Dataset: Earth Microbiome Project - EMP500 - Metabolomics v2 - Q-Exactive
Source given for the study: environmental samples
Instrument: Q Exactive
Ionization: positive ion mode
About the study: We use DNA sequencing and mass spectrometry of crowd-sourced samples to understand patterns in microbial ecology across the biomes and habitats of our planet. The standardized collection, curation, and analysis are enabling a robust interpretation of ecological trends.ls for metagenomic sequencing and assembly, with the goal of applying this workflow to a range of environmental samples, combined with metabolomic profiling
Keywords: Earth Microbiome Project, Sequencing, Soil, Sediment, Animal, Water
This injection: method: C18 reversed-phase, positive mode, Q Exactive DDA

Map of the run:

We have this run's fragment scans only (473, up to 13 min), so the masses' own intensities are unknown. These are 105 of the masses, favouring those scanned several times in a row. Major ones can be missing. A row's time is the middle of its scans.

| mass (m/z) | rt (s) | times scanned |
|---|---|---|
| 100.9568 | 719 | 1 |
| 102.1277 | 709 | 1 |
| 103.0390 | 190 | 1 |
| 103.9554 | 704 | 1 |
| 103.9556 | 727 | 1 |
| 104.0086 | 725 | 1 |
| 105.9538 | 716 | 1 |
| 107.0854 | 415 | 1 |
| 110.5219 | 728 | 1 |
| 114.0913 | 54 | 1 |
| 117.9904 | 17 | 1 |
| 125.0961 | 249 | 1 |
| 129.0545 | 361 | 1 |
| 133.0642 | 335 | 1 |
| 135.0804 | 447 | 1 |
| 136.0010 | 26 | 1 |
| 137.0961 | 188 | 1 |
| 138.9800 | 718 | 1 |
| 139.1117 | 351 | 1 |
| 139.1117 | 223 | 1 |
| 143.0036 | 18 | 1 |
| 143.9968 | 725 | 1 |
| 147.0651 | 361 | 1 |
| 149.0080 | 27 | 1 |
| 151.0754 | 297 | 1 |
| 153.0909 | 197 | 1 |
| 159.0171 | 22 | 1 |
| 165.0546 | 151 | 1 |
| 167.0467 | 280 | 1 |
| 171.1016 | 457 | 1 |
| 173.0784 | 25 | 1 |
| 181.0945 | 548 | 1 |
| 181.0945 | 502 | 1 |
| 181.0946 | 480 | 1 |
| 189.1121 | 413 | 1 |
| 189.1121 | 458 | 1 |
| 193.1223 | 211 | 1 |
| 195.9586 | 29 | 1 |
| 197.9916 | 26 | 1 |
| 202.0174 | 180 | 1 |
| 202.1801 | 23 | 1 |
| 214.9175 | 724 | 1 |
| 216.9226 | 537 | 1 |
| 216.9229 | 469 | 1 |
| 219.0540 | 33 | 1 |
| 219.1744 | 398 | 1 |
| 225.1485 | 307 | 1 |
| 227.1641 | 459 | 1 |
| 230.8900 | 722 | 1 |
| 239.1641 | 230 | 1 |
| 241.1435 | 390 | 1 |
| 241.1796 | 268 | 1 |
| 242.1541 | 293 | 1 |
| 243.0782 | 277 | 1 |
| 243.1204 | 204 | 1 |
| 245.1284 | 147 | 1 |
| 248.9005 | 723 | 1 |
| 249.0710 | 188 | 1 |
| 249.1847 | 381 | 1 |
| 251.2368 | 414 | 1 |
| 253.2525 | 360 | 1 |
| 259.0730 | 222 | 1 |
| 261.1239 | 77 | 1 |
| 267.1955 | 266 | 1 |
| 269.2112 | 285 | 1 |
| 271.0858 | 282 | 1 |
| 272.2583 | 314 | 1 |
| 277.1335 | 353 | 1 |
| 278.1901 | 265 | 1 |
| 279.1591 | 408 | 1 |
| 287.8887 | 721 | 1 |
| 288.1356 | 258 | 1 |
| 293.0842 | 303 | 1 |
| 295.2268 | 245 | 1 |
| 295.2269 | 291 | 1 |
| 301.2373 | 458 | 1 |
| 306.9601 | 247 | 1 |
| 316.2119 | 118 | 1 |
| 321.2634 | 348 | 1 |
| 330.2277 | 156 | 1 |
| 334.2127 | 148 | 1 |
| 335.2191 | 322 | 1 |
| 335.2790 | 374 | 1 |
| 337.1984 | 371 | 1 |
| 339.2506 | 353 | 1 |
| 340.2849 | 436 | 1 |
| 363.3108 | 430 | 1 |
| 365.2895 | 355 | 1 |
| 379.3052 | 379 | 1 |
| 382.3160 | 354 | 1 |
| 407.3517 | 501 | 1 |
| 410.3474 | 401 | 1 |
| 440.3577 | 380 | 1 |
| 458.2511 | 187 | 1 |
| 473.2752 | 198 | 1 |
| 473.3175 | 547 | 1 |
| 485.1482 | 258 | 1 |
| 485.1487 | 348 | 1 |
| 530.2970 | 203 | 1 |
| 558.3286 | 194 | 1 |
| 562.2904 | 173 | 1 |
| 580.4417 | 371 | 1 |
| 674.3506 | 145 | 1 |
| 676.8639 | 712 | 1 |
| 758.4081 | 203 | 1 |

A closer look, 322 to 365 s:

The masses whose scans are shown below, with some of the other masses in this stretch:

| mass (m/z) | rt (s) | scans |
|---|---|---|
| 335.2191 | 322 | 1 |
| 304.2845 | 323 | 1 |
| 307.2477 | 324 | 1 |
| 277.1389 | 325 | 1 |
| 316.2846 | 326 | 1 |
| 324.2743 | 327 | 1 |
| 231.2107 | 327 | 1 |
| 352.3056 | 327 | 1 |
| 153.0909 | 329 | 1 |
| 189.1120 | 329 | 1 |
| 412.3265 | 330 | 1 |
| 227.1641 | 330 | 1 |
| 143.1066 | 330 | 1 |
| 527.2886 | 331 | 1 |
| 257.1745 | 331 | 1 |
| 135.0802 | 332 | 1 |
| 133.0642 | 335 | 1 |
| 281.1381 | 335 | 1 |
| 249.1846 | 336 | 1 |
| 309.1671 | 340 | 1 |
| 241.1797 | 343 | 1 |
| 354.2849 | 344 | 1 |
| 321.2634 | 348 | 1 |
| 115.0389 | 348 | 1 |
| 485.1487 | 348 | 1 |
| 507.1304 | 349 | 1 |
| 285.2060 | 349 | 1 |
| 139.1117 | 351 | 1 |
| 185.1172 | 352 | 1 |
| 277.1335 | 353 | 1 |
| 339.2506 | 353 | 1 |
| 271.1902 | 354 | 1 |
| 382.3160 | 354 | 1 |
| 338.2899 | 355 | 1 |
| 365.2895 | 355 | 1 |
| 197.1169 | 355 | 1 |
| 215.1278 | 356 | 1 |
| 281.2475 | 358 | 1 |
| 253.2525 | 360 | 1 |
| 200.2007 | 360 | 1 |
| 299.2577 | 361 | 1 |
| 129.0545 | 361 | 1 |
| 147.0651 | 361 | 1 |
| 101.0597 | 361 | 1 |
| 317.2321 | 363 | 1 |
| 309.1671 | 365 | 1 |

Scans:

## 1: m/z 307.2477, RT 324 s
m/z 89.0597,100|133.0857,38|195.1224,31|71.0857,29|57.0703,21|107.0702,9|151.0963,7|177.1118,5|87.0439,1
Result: Ion formula C16H35O5+; adduct and structure open.
Assigned peaks:
- 195.1224 C8H19O5+ loss of C8H16
- 177.1118 C8H17O4+ loss of C8H18O
- 151.0963 C6H15O4+ loss of C10H20O
- 133.0857 C6H13O3+ loss of C10H22O2
- 107.0702 C4H11O3+
- 89.0597 C4H9O2+
- 71.0857 C5H11+
- 57.0703 C4H9+

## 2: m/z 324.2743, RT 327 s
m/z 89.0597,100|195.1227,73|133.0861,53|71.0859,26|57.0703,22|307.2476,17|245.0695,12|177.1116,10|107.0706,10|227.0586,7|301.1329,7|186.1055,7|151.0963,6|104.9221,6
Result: Tentatively CCCCCCCCOCCOCCOCCOCCO (C16H34O5, [M+NH4]+). Class: Organooxygen compounds.
Chance of each structure for C16H34O5 [M+NH4]+:
- CCCCCCCCOCCOCCOCCOCCO (0.63)
- none of these (0.37)
Assigned peaks:
- 307.2476 C16H35O5+ loss of NH3
- 195.1227 C8H19O5+ loss of C8H19N
- 177.1116 C8H17O4+
- 151.0963 C6H15O4+ loss of C10H23NO
- 133.0861 C6H13O3+
- 107.0706 C4H11O3+
- 89.0597 C4H9O2+
- 71.0859 C5H11+
- 57.0703 C4H9+

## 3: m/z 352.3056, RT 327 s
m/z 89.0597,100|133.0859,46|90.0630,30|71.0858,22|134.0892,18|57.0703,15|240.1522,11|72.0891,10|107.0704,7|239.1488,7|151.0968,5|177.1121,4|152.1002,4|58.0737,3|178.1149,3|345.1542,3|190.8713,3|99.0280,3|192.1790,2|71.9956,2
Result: Best ion formula, uncertain: C18H42NO5+. This spectrum alone may not be enough to confirm it.
Chance of each structure for C18H38O5 [M+NH4]+:
- 2-[2-[2-(2-decoxyethoxy)ethoxy]ethoxy]ethanol, CCCCCCCCCCOCCOCCOCCOCCO (0.17)
- 2-[2-[2-(2-decan-2-yloxyethoxy)ethoxy]ethoxy]ethanol, CCCCCCCCC(C)OCCOCCOCCOCCO (0.10)
- none of these (0.73)
Assigned peaks:
- 151.0968 C6H15O4+
- 107.0704 C4H11O3+
- 71.0858 C5H11+
- 57.0703 C4H9+

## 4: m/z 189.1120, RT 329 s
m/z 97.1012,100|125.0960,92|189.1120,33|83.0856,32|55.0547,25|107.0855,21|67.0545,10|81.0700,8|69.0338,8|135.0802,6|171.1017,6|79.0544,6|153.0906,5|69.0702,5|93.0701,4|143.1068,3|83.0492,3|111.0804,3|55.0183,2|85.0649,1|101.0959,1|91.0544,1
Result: Ion formula C9H17O4+; adduct and structure open. Class: Fatty Acyls.
Assigned peaks:
- 189.1120 precursor
- 171.1017 C9H15O3+ loss of H2O
- 153.0906 C9H13O2+ loss of 2 H2O
- 135.0802 C9H11O+ loss of 3 H2O
- 125.0960 C8H13O+ loss of CH2O2 + H2O
- 107.0855 C8H11+
- 97.1012 C7H13+ loss of C2H4O4
- 93.0701 C7H9+
- 83.0856 C6H11+ loss of C3H6O4
- 81.0700 C6H9+ loss of C3H8O4
- 79.0544 C6H7+
- 69.0702 C5H9+ loss of C4H8O4
- 69.0338 C4H5O+ loss of C5H12O3
- 67.0545 C5H7+ loss of C4H10O4
- 55.0547 C4H7+ loss of C5H10O4

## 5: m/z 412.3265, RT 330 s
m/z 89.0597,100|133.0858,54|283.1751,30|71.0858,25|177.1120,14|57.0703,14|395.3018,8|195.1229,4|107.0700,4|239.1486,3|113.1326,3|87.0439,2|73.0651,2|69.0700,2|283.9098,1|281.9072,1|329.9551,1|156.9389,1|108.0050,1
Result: Likely formula C20H42O7 ([M+NH4]+, ion C20H46NO7+).
Chance of each structure for C20H42O7 [M+NH4]+:
- CCCCCCCCOCCOCCOCCOCCOCCOCCO (0.47)
- CCCCC(CC)COCCOCCOCCOCCOCCOCCO (0.04)
- none of these (0.49)
Assigned peaks:
- 283.1751 C12H27O7+ loss of C8H19N
- 177.1120 C8H17O4+
- 133.0858 C6H13O3+
- 89.0597 C4H9O2+
- 71.0858 C5H11+
- 57.0703 C4H9+

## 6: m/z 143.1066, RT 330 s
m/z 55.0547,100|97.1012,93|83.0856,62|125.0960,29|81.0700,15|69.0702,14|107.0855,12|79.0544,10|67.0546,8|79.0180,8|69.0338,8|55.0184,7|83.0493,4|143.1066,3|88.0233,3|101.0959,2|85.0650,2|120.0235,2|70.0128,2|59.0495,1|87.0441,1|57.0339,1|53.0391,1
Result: [M+H]+ of C8H14O2; a weak lead is gamma-Octanolactone, CCCCC1CCC(=O)O1 or something close to it.
Chance of each structure for C8H14O2 [M+H]+:
- gamma-Octanolactone, CCCCC1CCC(=O)O1 (0.30)
- CCCC1CCCC(=O)O1 (0.17)
- none of these (0.53)
Assigned peaks:
- 143.1066 precursor
- 125.0960 C8H13O+ loss of H2O
- 107.0855 C8H11+ loss of 2 H2O
- 97.1012 C7H13+ loss of CH2O2
- 83.0856 C6H11+ loss of C2H4O2
- 81.0700 C6H9+ loss of C2H6O2
- 79.0544 C6H7+
- 69.0702 C5H9+ loss of C3H6O2
- 69.0338 C4H5O+ loss of C4H10O
- 67.0546 C5H7+ loss of C3H8O2
- 55.0547 C4H7+ loss of C4H8O2
- 55.0184 C3H3O+ loss of C5H12O

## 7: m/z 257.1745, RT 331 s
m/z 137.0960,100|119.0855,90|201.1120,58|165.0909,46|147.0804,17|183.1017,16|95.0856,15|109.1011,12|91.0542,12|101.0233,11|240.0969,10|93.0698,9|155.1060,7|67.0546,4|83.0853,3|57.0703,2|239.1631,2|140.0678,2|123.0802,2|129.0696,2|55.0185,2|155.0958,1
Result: Likely formula C14H24O4 ([M+H]+, ion C14H25O4+).
Assigned peaks:
- 201.1120 C10H17O4+ loss of C4H8
- 183.1017 C10H15O3+ loss of C4H10O
- 155.1060 C9H15O2+ loss of C5H10O2
- 137.0960 C9H13O+ loss of C5H12O3
- 119.0855 C9H11+
- 109.1011 C8H13+ loss of C6H12O4
- 101.0233 C4H5O3+ loss of C10H20O
- 95.0856 C7H11+ loss of C7H14O4
- 93.0698 C7H9+ loss of C7H16O4
- 91.0542 C7H7+
- 67.0546 C5H7+ loss of C9H18O4

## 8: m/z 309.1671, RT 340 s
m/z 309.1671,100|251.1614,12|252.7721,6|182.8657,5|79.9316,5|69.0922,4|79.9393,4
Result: Ion formula C15H26NaO5+; adduct and structure open. This ion alone may not settle the call.

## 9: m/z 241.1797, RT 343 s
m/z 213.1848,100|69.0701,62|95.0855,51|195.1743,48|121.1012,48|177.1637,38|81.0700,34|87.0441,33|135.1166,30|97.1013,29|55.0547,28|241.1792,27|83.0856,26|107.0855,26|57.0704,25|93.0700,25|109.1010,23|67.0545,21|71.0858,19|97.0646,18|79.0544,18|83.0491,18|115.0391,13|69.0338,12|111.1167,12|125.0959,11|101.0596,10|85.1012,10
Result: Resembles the [M+H-H2O]+ spectrum of FA 13:1;O2 (m/z 227.1642); the precursor differs by +CH2. Ion formula C14H25O3+. Reads as one more CH2 (methylated form or homolog). The scaffold is a hypothesis.
Assigned peaks:
- 241.1792 precursor
- 195.1743 C13H23O+ loss of CH2O2
- 177.1637 C13H21+ loss of CH2O2 + H2O
- 135.1166 C10H15+ loss of C4H10O3
- 125.0959 C8H13O+ loss of C6H12O2
- 121.1012 C9H13+ loss of C5H12O3
- 111.1167 C8H15+ loss of C6H10O3
- 109.1010 C8H13+ loss of C6H12O3
- 107.0855 C8H11+ loss of C6H14O3
- 101.0596 C5H9O2+ loss of C9H16O
- 97.1013 C7H13+ loss of C7H12O3
- 97.0646 C6H9O+ loss of C8H16O2
- 95.0855 C7H11+ loss of C7H14O3
- 93.0700 C7H9+ loss of C7H16O3
- 85.1012 C6H13+ loss of C8H12O3
- 83.0856 C6H11+ loss of C8H14O3
- 83.0491 C5H7O+ loss of C9H18O2
- 81.0700 C6H9+ loss of C8H16O3
- 79.0544 C6H7+ loss of C8H18O3
- 71.0858 C5H11+ loss of C9H14O3
- 69.0701 C5H9+ loss of C9H16O3
- 69.0338 C4H5O+ loss of C10H20O2
- 67.0545 C5H7+ loss of C9H18O3
- 57.0704 C4H9+ loss of C10H16O3
- 55.0547 C4H7+ loss of C10H18O3

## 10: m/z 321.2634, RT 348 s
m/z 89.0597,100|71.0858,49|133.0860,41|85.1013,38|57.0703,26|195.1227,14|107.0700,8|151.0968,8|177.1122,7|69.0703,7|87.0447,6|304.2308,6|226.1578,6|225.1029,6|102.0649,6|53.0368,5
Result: Likely formula C17H36O5 ([M+H]+, ion C17H37O5+). Class: Organooxygen compounds.
Assigned peaks:
- 195.1227 C8H19O5+ loss of C9H18
- 151.0968 C6H15O4+ loss of C11H22O
- 107.0700 C4H11O3+
- 87.0447 C4H7O2+
- 85.1013 C6H13+
- 71.0858 C5H11+
- 69.0703 C5H9+
- 57.0703 C4H9+

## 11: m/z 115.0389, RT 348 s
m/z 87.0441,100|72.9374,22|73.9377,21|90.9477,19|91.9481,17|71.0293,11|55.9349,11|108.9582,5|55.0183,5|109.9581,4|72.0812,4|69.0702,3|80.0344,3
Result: Likely formula C5H6O3 ([M+H]+, ion C5H7O3+). Much of the strong signal is not assigned to this ion.

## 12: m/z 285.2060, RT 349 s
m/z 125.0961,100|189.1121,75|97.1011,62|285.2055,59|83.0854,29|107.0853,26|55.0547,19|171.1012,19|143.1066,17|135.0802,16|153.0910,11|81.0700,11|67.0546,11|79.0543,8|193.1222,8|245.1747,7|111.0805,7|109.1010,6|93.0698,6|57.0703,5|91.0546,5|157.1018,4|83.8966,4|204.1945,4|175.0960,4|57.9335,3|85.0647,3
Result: Ion formula C16H29O4+; adduct and structure open.
Assigned peaks:
- 285.2055 precursor
- 245.1747 C13H25O4+ loss of C3H4
- 189.1121 C9H17O4+ loss of C7H12
- 171.1012 C9H15O3+ loss of C7H14O
- 153.0910 C9H13O2+ loss of C7H16O2
- 143.1066 C8H15O2+ loss of C8H14O2
- 135.0802 C9H11O+
- 125.0961 C8H13O+ loss of C8H16O3
- 111.0805 C7H11O+ loss of C9H18O3
- 109.1010 C8H13+ loss of C8H16O4
- 107.0853 C8H11+ loss of C8H18O4
- 97.1011 C7H13+ loss of C9H16O4
- 93.0698 C7H9+ loss of C9H20O4
- 91.0546 C7H7+
- 83.0854 C6H11+
- 81.0700 C6H9+
- 79.0543 C6H7+
- 67.0546 C5H7+
- 57.0703 C4H9+
- 55.0547 C4H7+

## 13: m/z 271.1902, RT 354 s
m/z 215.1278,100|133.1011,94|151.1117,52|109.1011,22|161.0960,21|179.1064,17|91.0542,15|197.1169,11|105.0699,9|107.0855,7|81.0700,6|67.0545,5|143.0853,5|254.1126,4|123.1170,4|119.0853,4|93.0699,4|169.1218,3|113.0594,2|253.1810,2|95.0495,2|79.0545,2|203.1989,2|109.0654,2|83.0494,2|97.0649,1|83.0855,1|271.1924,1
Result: Likely formula C15H26O4 ([M+H]+, ion C15H27O4+).
Assigned peaks:
- 271.1924 precursor
- 215.1278 C11H19O4+ loss of C4H8
- 197.1169 C11H17O3+ loss of C4H10O
- 151.1117 C10H15O+ loss of C5H12O3
- 143.0853 C11H11+
- 133.1011 C10H13+
- 109.1011 C8H13+ loss of C7H14O4
- 107.0855 C8H11+ loss of C7H16O4
- 105.0699 C8H9+
- 91.0542 C7H7+
- 81.0700 C6H9+ loss of C9H18O4
- 67.0545 C5H7+

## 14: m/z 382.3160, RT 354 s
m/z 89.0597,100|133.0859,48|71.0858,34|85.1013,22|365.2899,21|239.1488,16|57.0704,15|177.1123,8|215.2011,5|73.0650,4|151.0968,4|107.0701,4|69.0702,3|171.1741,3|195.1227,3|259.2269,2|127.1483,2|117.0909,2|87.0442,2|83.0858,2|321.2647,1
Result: [M+NH4]+ of C19H40O6; a weak lead is 3,6,9,12,15-Pentaoxatetracosan-1-ol, CCCCCCCCCOCCOCCOCCOCCOCCO or something close to it. Class: Organooxygen compounds.
Chance of each structure for C19H40O6 [M+NH4]+:
- 3,6,9,12,15-Pentaoxatetracosan-1-ol, CCCCCCCCCOCCOCCOCCOCCOCCO (0.37)
- CCC(C)CCCCCOCCOCCOCCOCCOCCO (0.07)
- CCCCCCC(C)COCCOCCOCCOCCOCCO (0.07)
- CCCC(C)CCCCOCCOCCOCCOCCOCCO (0.05)
- CCCCCC(C)CCOCCOCCOCCOCCOCCO (0.05)
- none of these (0.39)
Assigned peaks:
- 365.2899 C19H41O6+ loss of NH3
- 239.1488 C10H23O6+ loss of C9H21N
- 177.1123 C8H17O4+
- 133.0859 C6H13O3+
- 89.0597 C4H9O2+
- 85.1013 C6H13+
- 73.0650 C4H9O+
- 71.0858 C5H11+
- 57.0704 C4H9+

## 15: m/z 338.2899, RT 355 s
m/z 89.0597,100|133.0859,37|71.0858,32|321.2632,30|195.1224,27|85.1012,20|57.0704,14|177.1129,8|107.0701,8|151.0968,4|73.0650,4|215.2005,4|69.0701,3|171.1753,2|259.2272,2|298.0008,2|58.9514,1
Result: Likely formula C17H36O5 ([M+NH4]+, ion C17H40NO5+).
Chance of each structure for C17H36O5 [M+NH4]+:
- 2-[2-[2-(2-nonoxyethoxy)ethoxy]ethoxy]ethanol, CCCCCCCCCOCCOCCOCCOCCO (0.29)
- 2-[2-[2-[2-(7-methyloctoxy)ethoxy]ethoxy]ethoxy]ethanol, CC(C)CCCCCCOCCOCCOCCOCCO (0.18)
- 2-[2-[2-[2-(6-methyloctoxy)ethoxy]ethoxy]ethoxy]ethanol, CCC(C)CCCCCOCCOCCOCCOCCO (0.09)
- none of these (0.44)
Assigned peaks:
- 321.2632 C17H37O5+ loss of NH3
- 195.1224 C8H19O5+ loss of C9H21N
- 151.0968 C6H15O4+ loss of C11H25NO
- 107.0701 C4H11O3+
- 85.1012 C6H13+
- 73.0650 C4H9O+
- 71.0858 C5H11+
- 57.0704 C4H9+

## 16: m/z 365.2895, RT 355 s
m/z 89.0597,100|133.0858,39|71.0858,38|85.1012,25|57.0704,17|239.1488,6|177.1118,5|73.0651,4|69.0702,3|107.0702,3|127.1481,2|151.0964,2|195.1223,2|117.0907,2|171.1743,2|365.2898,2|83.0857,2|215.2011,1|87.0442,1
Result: Elutes with scan 14, and the two masses fit one molecule, C19H40O6, as [M+NH4]+ there and [M+H]+ here. The ion is then C19H41O6+.
Assigned peaks:
- 365.2898 precursor
- 239.1488 C10H23O6+ loss of C9H18
- 195.1223 C8H19O5+ loss of C11H22O
- 177.1118 C8H17O4+ loss of C11H24O2
- 151.0964 C6H15O4+
- 133.0858 C6H13O3+
- 127.1481 C9H19+
- 117.0907 C6H13O2+
- 89.0597 C4H9O2+
- 87.0442 C4H7O2+
- 85.1012 C6H13+
- 83.0857 C6H11+
- 73.0651 C4H9O+
- 71.0858 C5H11+
- 69.0702 C5H9+
- 57.0704 C4H9+

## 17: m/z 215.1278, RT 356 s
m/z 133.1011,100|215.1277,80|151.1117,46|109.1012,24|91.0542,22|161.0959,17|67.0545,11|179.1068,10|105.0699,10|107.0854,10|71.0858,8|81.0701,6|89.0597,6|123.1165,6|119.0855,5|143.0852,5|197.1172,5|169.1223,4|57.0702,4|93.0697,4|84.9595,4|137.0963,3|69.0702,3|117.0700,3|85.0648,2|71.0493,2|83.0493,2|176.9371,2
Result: Ion formula C11H19O4+; adduct and structure open.
Assigned peaks:
- 215.1277 precursor
- 197.1172 C11H17O3+ loss of H2O
- 179.1068 C11H15O2+ loss of 2 H2O
- 161.0959 C11H13O+ loss of 3 H2O
- 151.1117 C10H15O+ loss of CH2O2 + H2O
- 143.0852 C11H11+
- 133.1011 C10H13+
- 123.1165 C9H15+ loss of C2H4O4
- 119.0855 C9H11+
- 109.1012 C8H13+ loss of C3H6O4
- 107.0854 C8H11+ loss of C3H8O4
- 105.0699 C8H9+
- 91.0542 C7H7+
- 89.0597 C4H9O2+ loss of C7H10O2
- 81.0701 C6H9+ loss of C5H10O4
- 71.0858 C5H11+ loss of C6H8O4
- 67.0545 C5H7+ loss of C6H12O4

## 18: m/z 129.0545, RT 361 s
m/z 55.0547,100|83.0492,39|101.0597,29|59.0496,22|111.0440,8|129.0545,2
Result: Ion formula C6H9O3+; adduct and structure open. Class: Lactones.
Assigned peaks:
- 129.0545 precursor
- 111.0440 C6H7O2+ loss of H2O
- 101.0597 C5H9O2+ loss of CO
- 83.0492 C5H7O+ loss of CH2O2
- 59.0496 C3H7O+ loss of C3H2O2
- 55.0547 C4H7+ loss of C2H2O3

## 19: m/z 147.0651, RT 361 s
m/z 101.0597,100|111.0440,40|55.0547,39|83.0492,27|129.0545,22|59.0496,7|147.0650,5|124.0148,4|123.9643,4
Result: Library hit: adipic acid; C6H10O4; [M+H]+; C(CCCC(=O)O)C(=O)O.
Assigned peaks:
- 147.0650 precursor
- 129.0545 C6H9O3+ loss of H2O
- 111.0440 C6H7O2+ loss of 2 H2O
- 101.0597 C5H9O2+ loss of CH2O2
- 83.0492 C5H7O+ loss of CH2O2 + H2O
- 59.0496 C3H7O+ loss of C3H4O3
- 55.0547 C4H7+ loss of C2H4O4

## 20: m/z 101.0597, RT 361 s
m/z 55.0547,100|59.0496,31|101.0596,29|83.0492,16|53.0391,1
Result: Ion formula C5H9O2+; adduct and structure open. May be an in-source fragment.
Assigned peaks:
- 101.0596 precursor
- 83.0492 C5H7O+ loss of H2O
- 59.0496 C3H7O+ loss of C2H2O
- 55.0547 C4H7+ loss of CH2O2

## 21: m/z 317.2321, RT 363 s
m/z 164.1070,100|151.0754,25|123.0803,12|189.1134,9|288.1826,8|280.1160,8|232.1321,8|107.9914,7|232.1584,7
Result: Best ion formula, uncertain: C17H33O5+. This ion alone may not settle the call.

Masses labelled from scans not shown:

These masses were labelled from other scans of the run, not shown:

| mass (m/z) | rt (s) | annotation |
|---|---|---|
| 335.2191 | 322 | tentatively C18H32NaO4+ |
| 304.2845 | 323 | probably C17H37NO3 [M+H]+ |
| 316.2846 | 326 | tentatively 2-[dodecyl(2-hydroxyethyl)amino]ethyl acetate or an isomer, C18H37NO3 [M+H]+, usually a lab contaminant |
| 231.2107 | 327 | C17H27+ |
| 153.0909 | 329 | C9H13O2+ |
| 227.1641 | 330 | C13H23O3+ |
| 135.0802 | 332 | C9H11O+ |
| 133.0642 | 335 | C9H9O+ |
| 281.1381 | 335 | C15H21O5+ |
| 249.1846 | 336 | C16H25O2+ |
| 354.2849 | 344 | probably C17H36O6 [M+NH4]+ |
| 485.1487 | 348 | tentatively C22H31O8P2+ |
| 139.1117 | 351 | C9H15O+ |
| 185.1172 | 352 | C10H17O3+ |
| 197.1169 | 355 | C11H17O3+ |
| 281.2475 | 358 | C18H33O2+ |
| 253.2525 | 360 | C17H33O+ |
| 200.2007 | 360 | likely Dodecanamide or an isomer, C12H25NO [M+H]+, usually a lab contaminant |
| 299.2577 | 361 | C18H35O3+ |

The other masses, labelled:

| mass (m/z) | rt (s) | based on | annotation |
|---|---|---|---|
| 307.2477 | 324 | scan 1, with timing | probably [M+H]+ of the molecule that gives 324.2743 (tentatively CCCCCCCCOCCOCCOCCOCCO), usually a lab contaminant |
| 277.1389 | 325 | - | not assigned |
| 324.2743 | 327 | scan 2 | tentatively CCCCCCCCOCCOCCOCCOCCO, C16H34O5 [M+NH4]+, usually a lab contaminant |
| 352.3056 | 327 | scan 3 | tentatively C18H42NO5+ |
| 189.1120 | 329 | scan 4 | C9H17O4+ |
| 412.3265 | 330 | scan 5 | probably C20H42O7 [M+NH4]+ |
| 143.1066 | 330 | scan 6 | tentatively gamma-Octanolactone or an isomer, C8H14O2 [M+H]+ |
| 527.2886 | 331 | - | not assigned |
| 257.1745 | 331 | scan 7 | probably C14H24O4 [M+H]+ |
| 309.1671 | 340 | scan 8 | probably C15H26NaO5+ |
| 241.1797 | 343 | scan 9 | C14H25O3+ |
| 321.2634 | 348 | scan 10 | probably C17H36O5 [M+H]+ |
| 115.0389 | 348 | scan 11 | probably C5H6O3 [M+H]+ (the spectrum may be mixed) |
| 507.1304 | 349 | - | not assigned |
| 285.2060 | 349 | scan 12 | C16H29O4+ |
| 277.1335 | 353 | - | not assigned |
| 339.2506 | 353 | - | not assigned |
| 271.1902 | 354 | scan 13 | probably C15H26O4 [M+H]+ |
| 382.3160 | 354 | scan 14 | tentatively 3,6,9,12,15-Pentaoxatetracosan-1-ol or an isomer, C19H40O6 [M+NH4]+, usually a lab contaminant |
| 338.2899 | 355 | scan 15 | probably C17H36O5 [M+NH4]+ |
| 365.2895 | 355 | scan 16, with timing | probably [M+H]+ of the molecule that gives 382.3160 (tentatively 3,6,9,12,15-Pentaoxatetracosan-1-ol or an isomer), usually a lab contaminant |
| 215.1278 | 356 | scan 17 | C11H19O4+ |
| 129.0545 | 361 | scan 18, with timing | probably [M+H-H2O]+ of the molecule that gives 147.0651 (putatively adipic acid) |
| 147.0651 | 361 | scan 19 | putatively adipic acid, C6H10O4 [M+H]+ |
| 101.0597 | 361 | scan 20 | C5H9O2+ |
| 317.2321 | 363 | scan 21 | tentatively C17H33O5+ |
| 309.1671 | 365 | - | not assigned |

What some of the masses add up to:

- At 327 s, 2 masses probably come from one molecule, tentatively CCCCCCCCOCCOCCOCCOCCO (C16H34O5), usually a lab contaminant: 324.2743 [M+NH4]+ and 307.2477 [M+H]+.
- At 354 s, 2 masses probably come from one molecule, tentatively 3,6,9,12,15-Pentaoxatetracosan-1-ol or an isomer (C19H40O6), usually a lab contaminant: 382.3160 [M+NH4]+ and 365.2895 [M+H]+.
- At 361 s, 2 masses probably come from one molecule, putatively adipic acid (C6H10O4): 147.0651 [M+H]+ and 129.0545 [M+H-H2O]+.